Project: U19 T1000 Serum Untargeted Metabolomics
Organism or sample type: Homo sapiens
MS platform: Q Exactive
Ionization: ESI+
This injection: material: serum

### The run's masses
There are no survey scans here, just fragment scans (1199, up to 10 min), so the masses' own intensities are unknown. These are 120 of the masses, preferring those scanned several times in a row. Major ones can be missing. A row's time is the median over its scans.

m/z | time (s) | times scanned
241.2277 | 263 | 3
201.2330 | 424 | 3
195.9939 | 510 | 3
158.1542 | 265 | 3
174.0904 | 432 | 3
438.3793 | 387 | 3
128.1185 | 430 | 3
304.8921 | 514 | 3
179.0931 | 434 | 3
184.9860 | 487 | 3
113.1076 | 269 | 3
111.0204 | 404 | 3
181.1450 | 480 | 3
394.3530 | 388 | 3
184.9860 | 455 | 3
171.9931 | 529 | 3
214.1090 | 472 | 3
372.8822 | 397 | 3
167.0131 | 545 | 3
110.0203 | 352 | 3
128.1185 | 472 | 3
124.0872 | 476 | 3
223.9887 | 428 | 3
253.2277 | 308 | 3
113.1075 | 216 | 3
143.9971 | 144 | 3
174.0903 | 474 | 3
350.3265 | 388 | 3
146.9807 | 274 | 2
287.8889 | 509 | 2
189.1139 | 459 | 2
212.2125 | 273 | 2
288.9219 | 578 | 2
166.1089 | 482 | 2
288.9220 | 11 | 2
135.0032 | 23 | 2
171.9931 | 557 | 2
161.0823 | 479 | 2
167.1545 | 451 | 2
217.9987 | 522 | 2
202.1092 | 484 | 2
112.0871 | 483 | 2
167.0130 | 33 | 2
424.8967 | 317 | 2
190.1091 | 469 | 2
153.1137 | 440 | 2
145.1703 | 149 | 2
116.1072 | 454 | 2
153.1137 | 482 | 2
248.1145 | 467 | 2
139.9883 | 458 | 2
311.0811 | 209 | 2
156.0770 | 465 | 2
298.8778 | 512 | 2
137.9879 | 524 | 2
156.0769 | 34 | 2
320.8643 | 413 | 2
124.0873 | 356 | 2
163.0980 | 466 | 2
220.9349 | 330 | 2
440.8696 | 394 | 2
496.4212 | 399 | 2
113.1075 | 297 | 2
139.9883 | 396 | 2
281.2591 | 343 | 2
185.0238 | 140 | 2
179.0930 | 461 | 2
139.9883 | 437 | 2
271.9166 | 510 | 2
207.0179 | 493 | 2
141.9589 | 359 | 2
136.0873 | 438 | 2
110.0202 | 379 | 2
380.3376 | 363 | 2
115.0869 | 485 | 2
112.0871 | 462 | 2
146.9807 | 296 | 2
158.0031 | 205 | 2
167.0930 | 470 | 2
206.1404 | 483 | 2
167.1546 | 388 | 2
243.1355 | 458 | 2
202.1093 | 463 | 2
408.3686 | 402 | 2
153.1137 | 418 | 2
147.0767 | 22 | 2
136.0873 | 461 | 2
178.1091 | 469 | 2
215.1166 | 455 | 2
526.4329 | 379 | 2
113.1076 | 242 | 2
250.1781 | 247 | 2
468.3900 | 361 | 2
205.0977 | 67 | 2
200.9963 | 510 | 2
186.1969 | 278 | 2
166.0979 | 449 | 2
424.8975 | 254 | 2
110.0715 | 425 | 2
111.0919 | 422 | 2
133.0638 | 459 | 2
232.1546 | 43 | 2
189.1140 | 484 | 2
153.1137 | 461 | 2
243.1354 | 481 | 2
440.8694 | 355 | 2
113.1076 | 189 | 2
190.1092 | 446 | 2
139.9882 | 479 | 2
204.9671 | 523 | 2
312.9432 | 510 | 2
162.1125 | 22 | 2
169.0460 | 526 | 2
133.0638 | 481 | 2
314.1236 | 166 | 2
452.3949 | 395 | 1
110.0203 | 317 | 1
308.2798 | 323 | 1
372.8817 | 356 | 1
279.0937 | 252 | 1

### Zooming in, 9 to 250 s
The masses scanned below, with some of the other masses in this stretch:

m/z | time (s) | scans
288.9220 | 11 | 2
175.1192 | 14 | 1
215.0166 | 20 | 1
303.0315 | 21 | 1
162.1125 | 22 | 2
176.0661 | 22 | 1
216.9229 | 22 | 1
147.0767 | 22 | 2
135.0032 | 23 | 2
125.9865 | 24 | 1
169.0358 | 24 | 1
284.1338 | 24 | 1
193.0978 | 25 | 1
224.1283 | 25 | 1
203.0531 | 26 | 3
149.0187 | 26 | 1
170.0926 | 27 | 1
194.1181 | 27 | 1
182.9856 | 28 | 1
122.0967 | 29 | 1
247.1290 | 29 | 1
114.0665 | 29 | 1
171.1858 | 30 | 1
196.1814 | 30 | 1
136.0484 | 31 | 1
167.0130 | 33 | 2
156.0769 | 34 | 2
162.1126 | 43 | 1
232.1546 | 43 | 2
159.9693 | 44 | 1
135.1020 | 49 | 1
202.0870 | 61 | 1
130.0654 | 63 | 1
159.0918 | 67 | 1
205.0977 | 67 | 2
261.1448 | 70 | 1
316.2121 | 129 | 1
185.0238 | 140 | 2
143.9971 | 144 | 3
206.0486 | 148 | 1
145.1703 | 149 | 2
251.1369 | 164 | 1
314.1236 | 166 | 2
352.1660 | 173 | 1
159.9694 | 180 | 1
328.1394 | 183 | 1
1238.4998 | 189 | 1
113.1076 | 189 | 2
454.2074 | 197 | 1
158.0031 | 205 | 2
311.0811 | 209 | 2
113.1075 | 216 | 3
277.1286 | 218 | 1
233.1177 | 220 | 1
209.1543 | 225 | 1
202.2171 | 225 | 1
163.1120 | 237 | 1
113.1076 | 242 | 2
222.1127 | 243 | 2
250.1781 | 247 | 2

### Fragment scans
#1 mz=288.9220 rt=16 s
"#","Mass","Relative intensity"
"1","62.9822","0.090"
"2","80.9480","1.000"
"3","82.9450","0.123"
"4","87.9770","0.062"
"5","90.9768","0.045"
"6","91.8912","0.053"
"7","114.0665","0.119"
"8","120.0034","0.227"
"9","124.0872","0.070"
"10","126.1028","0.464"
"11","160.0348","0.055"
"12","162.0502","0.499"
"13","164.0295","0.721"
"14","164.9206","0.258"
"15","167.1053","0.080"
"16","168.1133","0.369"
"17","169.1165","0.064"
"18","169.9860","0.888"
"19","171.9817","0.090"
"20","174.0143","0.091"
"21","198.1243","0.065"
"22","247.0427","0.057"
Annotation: Likely inorganic or metal-containing ion. A better scan would help confirm this.

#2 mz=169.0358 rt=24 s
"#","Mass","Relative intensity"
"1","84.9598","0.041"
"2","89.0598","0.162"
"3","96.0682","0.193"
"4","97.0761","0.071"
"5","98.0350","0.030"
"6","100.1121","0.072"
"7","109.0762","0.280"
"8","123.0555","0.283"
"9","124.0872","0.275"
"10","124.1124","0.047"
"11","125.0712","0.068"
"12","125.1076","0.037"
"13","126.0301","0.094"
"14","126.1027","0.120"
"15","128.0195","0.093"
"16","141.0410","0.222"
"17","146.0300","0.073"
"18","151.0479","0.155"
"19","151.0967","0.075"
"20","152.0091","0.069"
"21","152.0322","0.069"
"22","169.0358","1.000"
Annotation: Ion formula C5H5N4O3+; adduct and structure open. A better scan would help confirm this. Much of the strong signal is not assigned to this ion.

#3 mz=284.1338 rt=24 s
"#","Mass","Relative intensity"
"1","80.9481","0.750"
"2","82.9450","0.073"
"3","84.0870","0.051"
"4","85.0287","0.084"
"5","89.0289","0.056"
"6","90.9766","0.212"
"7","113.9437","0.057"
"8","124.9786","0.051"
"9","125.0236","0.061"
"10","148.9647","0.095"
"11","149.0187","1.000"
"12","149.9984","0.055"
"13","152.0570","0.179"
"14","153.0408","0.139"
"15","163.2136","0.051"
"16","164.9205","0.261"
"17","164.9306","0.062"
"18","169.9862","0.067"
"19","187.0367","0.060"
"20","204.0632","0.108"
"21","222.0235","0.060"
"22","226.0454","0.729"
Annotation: Formula: undetermined. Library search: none.

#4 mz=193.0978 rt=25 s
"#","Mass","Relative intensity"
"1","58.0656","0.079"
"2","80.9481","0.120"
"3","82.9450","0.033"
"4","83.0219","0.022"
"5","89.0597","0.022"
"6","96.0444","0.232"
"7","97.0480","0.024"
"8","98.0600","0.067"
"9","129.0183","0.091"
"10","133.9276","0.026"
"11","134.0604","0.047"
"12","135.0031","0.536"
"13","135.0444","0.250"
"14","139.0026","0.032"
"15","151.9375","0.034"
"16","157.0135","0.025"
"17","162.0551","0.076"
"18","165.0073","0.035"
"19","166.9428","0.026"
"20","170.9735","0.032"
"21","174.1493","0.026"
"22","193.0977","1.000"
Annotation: Ion formula probably C10H13N2O2+.

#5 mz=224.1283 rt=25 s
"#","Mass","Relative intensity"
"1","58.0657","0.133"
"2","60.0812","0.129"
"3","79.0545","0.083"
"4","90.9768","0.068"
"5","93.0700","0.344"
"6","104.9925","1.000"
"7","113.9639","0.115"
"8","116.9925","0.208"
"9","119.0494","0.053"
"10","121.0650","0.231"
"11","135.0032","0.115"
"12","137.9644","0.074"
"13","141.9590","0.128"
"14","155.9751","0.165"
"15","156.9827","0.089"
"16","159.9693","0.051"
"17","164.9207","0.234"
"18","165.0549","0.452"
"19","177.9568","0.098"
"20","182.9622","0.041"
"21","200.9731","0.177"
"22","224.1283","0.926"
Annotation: Ion formula probably C12H18NO3+.

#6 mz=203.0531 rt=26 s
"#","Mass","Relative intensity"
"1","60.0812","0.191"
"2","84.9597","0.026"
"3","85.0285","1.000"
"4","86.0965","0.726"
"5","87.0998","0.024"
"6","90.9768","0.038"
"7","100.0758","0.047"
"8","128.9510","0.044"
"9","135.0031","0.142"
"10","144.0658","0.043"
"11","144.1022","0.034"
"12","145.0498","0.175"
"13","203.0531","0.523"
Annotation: Formula: undetermined. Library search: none.

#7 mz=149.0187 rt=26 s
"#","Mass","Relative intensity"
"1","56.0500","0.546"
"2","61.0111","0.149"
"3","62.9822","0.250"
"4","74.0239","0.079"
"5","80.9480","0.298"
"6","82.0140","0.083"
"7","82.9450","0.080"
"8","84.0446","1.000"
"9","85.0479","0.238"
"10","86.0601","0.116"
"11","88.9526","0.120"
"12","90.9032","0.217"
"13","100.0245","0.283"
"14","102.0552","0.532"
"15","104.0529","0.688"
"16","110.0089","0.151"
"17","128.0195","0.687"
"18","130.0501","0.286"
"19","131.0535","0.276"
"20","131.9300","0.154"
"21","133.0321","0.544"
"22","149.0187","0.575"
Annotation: Small ions: 74.0239 C2H4NO2+. Formula: undetermined. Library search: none.

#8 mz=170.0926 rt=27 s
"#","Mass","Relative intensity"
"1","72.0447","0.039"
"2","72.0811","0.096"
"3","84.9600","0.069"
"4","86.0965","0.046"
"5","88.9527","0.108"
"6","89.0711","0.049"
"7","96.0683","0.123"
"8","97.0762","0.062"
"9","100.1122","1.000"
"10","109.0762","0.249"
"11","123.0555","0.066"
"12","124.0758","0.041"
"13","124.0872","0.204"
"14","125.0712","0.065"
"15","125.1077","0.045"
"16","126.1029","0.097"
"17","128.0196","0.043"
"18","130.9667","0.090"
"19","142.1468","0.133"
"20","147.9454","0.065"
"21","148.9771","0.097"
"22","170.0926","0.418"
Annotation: Ion formula C7H12N3O2+; adduct and structure open. Much of the strong signal is not assigned to this ion.

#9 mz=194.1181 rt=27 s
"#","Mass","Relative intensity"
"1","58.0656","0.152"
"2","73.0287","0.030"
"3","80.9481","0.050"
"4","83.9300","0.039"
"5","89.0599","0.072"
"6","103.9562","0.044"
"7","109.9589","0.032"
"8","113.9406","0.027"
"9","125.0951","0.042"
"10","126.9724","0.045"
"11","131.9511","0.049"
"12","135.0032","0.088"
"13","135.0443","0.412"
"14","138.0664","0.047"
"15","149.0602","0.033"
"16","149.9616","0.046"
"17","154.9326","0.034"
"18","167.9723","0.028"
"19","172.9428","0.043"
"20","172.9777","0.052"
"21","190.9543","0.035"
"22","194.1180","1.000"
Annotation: Ion formula probably C11H16NO2+.
Peaks: 194.1180 C11H16NO2+ precursor; 149.0602 C9H9O2+ loss of C2H7N; 135.0443 C8H7O2+ loss of C3H9N; 73.0287 C3H5O2+; 58.0656 C3H8N+
Structure candidates for C11H16NO2 [M]+, most likely first: 37% (3-carboxyphenyl)methyl-trimethylazanium, C[N+](C)(C)Cc1cccc(C(=O)O)c1; 5% (4-carboxyphenyl)methyl-trimethylazanium, C[N+](C)(C)Cc1ccc(C(=O)O)cc1; 58% not listed

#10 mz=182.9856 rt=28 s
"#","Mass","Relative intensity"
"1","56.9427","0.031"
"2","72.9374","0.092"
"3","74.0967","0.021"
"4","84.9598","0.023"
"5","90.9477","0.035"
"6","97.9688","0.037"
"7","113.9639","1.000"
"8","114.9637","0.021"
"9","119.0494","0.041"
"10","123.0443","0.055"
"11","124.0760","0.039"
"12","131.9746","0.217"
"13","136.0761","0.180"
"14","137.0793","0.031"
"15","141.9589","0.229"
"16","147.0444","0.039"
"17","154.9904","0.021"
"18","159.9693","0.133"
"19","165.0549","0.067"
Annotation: Likely iron adduct ion: FeC5H7N2O2+.

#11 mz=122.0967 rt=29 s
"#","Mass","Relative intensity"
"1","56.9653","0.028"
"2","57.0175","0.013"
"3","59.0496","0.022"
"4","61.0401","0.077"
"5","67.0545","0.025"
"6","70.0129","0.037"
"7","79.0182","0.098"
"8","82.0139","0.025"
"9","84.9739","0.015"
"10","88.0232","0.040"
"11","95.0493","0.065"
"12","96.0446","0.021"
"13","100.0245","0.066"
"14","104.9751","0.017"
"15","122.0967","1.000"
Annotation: Ion formula probably C8H12N+. A better scan would help confirm this.

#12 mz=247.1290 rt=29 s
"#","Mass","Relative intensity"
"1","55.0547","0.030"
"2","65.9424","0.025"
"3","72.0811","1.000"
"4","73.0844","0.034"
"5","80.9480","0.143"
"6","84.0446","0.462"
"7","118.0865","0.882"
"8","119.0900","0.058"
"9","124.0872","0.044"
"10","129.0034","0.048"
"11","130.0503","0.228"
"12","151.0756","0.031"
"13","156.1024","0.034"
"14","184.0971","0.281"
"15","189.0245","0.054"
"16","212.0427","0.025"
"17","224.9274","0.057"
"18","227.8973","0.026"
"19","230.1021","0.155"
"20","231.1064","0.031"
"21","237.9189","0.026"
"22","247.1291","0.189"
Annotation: Tentatively gamma-glutamylvaline, CC(C)C(NC(=O)CCC(N)C(=O)O)C(=O)O (C10H18N2O5, [M+H]+). Likely class: Carboxylic acids and derivatives.
Peaks: 247.1291 C10H19N2O5+ precursor; 230.1021 C10H16NO5+ loss of NH3; 184.0971 C9H14NO3+ loss of CH5NO2; 130.0503 C5H8NO3+; 118.0865 C5H12NO2+; 84.0446 C4H6NO+; 72.0811 C4H10N+
Structure candidates for C10H18N2O5 [M+H]+, most likely first: 70% gamma-glutamylvaline, CC(C)C(NC(=O)CCC(N)C(=O)O)C(=O)O; 4% 2-amino-5-[[(1S)-1-carboxybutyl]amino]-5-oxopentanoic acid, CCCC(NC(=O)CCC(N)C(=O)O)C(=O)O; 26% not listed

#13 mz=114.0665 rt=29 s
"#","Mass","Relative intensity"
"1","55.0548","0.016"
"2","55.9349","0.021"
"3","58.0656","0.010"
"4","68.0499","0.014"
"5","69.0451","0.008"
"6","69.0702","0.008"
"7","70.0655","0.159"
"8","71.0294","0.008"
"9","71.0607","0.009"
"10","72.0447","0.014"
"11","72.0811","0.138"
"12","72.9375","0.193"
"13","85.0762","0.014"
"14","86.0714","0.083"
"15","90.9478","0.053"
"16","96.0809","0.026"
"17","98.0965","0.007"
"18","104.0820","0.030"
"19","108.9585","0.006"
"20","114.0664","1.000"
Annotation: Ion formula probably C4H8N3O+.

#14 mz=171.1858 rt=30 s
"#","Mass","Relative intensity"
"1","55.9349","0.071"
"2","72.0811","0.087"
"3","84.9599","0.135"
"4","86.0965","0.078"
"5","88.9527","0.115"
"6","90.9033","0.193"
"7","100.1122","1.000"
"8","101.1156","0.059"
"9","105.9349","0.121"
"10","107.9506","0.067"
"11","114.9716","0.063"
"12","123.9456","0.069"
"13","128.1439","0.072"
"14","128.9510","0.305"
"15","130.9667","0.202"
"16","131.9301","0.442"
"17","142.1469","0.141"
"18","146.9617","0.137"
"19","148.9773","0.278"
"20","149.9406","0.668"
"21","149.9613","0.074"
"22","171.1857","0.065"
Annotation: C10H23N2+; most likely C10H22N2 as [M+H]+. No structure assigned. Much of the strong signal is not assigned to this ion.

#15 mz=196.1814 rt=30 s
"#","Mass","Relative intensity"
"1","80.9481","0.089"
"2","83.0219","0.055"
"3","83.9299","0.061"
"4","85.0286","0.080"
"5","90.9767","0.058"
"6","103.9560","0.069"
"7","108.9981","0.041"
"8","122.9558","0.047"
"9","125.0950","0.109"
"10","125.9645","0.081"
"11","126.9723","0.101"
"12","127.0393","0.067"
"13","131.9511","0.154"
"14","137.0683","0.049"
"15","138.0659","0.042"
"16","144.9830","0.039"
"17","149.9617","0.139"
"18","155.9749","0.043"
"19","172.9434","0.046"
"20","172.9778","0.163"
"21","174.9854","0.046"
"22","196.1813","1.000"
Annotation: Formula: undetermined. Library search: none.

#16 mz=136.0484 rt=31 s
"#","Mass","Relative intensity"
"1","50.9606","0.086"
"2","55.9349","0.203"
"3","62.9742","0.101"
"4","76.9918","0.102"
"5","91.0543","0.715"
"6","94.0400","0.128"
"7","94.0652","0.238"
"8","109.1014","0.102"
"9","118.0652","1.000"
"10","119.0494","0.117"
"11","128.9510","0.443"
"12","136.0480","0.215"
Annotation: Ion formula probably C4H7N3NaO+. This ion alone may not settle the call.

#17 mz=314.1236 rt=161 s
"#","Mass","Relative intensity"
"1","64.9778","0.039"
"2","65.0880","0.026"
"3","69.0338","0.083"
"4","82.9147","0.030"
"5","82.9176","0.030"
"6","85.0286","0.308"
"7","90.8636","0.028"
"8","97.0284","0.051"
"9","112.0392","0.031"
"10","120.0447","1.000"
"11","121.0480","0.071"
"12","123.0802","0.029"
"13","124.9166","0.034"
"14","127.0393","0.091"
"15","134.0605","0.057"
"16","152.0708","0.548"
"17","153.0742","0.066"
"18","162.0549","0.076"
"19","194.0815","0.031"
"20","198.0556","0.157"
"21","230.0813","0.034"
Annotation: C14H20NO7+; most likely C14H19NO7 as [M+H]+. No structure assigned. Likely class: Benzene and substituted derivatives.
Peaks: 198.0556 C12H8NO2+; 162.0549 C9H8NO2+; 152.0708 C8H10NO2+; 134.0605 C8H8NO+; 127.0393 C6H7O3+; 120.0447 C7H6NO+; 97.0284 C5H5O2+; 85.0286 C4H5O2+; 69.0338 C4H5O+
Structure candidates for C14H19NO7 [M+H]+, most likely first: 13% COC(=O)c1ccccc1NC1OC(CO)C(O)C(O)C1O (in silico); 87% not listed

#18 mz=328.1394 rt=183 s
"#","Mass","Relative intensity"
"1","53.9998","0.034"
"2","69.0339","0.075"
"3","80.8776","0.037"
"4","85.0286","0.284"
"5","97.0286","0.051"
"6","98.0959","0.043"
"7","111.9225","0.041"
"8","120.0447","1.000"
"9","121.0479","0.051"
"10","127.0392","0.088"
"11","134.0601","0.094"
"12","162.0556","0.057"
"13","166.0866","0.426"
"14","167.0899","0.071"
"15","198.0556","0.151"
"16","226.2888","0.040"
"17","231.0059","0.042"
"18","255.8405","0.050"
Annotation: C15H22NO7+; most likely C15H21NO7 as [M+H]+. No structure assigned. Likely class: Benzene and substituted derivatives.
Peaks: 198.0556 C12H8NO2+; 166.0866 C9H12NO2+; 162.0556 C9H8NO2+; 134.0601 C8H8NO+; 127.0392 C6H7O3+; 120.0447 C7H6NO+; 98.0959 C6H12N+; 97.0286 C5H5O2+; 85.0286 C4H5O2+; 69.0339 C4H5O+
Structure candidates for C15H21NO7 [M+H]+, most likely first: 20% CCOC(=O)c1ccccc1NC1OC(CO)C(O)C(O)C1O (in silico); 13% CCOC(=O)c1ccc(NC2OC(CO)C(O)C(O)C2O)cc1; 67% not listed

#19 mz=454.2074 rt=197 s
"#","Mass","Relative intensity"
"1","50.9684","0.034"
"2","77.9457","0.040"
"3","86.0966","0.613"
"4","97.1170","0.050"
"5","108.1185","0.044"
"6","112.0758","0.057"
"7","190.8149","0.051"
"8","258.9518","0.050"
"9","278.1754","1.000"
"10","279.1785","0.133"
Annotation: C22H32NO9+; most likely C22H31NO9 as [M+H]+. No structure assigned. Likely class: Organooxygen compounds.
Peaks: 278.1754 C16H24NO3+; 112.0758 C6H10NO+; 86.0966 C5H12N+
Structure candidates for C22H31NO9 [M+H]+, most likely first: 12% O=C(O)C1OC(Oc2cc(CCCCC(=O)N3CCCCC3)ccc2O)C(O)C(O)C1O (in silico); 10% O=C(O)C1OC(Oc2ccc(CCCCC(=O)N3CCCCC3)cc2O)C(O)C(O)C1O (in silico); 78% not listed

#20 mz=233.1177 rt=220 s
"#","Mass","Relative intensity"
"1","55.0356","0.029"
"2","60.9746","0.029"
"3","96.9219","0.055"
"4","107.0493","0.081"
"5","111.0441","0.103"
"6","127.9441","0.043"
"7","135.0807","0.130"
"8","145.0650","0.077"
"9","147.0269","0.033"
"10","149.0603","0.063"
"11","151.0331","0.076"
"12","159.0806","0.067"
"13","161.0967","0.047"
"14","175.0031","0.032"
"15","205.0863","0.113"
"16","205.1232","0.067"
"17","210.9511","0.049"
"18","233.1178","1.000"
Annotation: Ion formula C14H17O3+; adduct and structure open.
Peaks: 233.1178 C14H17O3+ precursor; 205.1232 C13H17O2+ loss of CO; 205.0863 C12H13O3+ loss of C2H4; 161.0967 C11H13O+ loss of C3H4O2; 159.0806 C11H11O+ loss of C3H6O2; 149.0603 C9H9O2+ loss of C5H8O; 145.0650 C10H9O+ loss of C4H8O2; 135.0807 C9H11O+ loss of C5H6O2; 111.0441 C6H7O2+; 107.0493 C7H7O+

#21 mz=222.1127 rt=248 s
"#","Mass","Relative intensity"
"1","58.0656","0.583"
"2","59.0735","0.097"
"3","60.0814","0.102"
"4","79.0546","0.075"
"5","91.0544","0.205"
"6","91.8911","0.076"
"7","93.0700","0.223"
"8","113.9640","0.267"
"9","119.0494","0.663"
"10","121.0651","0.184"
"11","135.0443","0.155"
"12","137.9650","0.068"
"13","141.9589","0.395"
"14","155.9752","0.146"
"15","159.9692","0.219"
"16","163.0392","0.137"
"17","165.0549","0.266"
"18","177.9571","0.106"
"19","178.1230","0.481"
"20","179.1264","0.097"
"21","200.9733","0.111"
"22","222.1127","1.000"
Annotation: Ion formula C12H16NO3+; adduct and structure open.
Peaks: 222.1127 C12H16NO3+ precursor; 178.1230 C11H16NO+ loss of CO2; 165.0549 C9H9O3+ loss of C3H7N; 163.0392 C9H7O3+ loss of C3H9N; 135.0443 C8H7O2+ loss of C4H9NO; 121.0651 C8H9O+; 119.0494 C8H7O+; 93.0700 C7H9+; 91.0544 C7H7+; 79.0546 C6H7+; 60.0814 C3H10N+; 58.0656 C3H8N+

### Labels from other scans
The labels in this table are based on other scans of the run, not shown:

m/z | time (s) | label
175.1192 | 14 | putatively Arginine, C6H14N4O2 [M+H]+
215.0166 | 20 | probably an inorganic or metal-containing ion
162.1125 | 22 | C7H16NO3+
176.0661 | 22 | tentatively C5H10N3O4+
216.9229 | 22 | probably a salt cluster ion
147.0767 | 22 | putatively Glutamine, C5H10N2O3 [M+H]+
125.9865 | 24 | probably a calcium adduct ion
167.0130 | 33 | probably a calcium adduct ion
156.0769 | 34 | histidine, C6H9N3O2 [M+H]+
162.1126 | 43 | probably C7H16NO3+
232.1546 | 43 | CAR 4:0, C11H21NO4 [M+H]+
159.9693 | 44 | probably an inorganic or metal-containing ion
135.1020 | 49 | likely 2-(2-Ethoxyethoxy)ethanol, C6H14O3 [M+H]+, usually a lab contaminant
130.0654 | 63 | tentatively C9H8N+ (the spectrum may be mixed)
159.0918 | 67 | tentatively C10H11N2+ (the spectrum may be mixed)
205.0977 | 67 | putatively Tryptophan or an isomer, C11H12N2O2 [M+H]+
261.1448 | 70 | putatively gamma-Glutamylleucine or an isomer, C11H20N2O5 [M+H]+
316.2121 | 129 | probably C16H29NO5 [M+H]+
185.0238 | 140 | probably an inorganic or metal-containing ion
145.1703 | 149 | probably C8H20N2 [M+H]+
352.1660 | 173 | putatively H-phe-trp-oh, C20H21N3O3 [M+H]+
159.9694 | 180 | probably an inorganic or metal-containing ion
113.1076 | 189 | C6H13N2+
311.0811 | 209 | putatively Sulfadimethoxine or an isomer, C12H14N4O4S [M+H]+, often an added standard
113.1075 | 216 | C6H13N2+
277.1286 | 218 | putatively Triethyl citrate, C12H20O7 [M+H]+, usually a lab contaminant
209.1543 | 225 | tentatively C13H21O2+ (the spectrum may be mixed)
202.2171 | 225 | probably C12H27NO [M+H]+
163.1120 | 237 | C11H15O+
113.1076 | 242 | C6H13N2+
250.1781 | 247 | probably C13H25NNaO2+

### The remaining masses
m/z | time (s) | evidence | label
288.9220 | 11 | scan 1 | probably an inorganic or metal-containing ion
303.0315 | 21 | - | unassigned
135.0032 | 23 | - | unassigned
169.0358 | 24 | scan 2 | probably C5H5N4O3+ (the spectrum may be mixed)
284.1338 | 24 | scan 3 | unassigned
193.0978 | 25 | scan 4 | tentatively C10H13N2O2+
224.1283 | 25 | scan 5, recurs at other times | tentatively C12H18NO3+ (perhaps background, or a peak's tail)
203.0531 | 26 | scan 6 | unassigned
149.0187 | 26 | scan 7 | unassigned
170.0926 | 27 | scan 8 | probably C7H12N3O2+ (the spectrum may be mixed)
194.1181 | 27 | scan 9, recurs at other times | tentatively C11H16NO2+ (perhaps background, or a peak's tail)
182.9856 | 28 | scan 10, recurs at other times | probably an iron adduct ion (perhaps background, or a peak's tail)
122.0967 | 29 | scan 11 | tentatively C8H12N+
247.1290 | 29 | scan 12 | tentatively gamma-glutamylvaline, C10H18N2O5 [M+H]+
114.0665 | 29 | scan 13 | tentatively C4H8N3O+
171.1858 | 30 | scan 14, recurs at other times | probably C10H22N2 [M+H]+ (the spectrum may be mixed) (perhaps background, or a peak's tail)
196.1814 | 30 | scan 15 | unassigned
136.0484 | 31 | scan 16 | tentatively C4H7N3NaO+
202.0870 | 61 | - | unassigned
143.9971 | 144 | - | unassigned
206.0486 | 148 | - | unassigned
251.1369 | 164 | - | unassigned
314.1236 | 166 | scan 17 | probably C14H19NO7 [M+H]+
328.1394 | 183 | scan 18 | probably C15H21NO7 [M+H]+
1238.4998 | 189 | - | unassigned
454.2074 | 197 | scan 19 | probably C22H31NO9 [M+H]+
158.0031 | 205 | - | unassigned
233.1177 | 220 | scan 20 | C14H17O3+
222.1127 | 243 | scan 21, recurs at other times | C12H16NO3+ (perhaps background, or a peak's tail)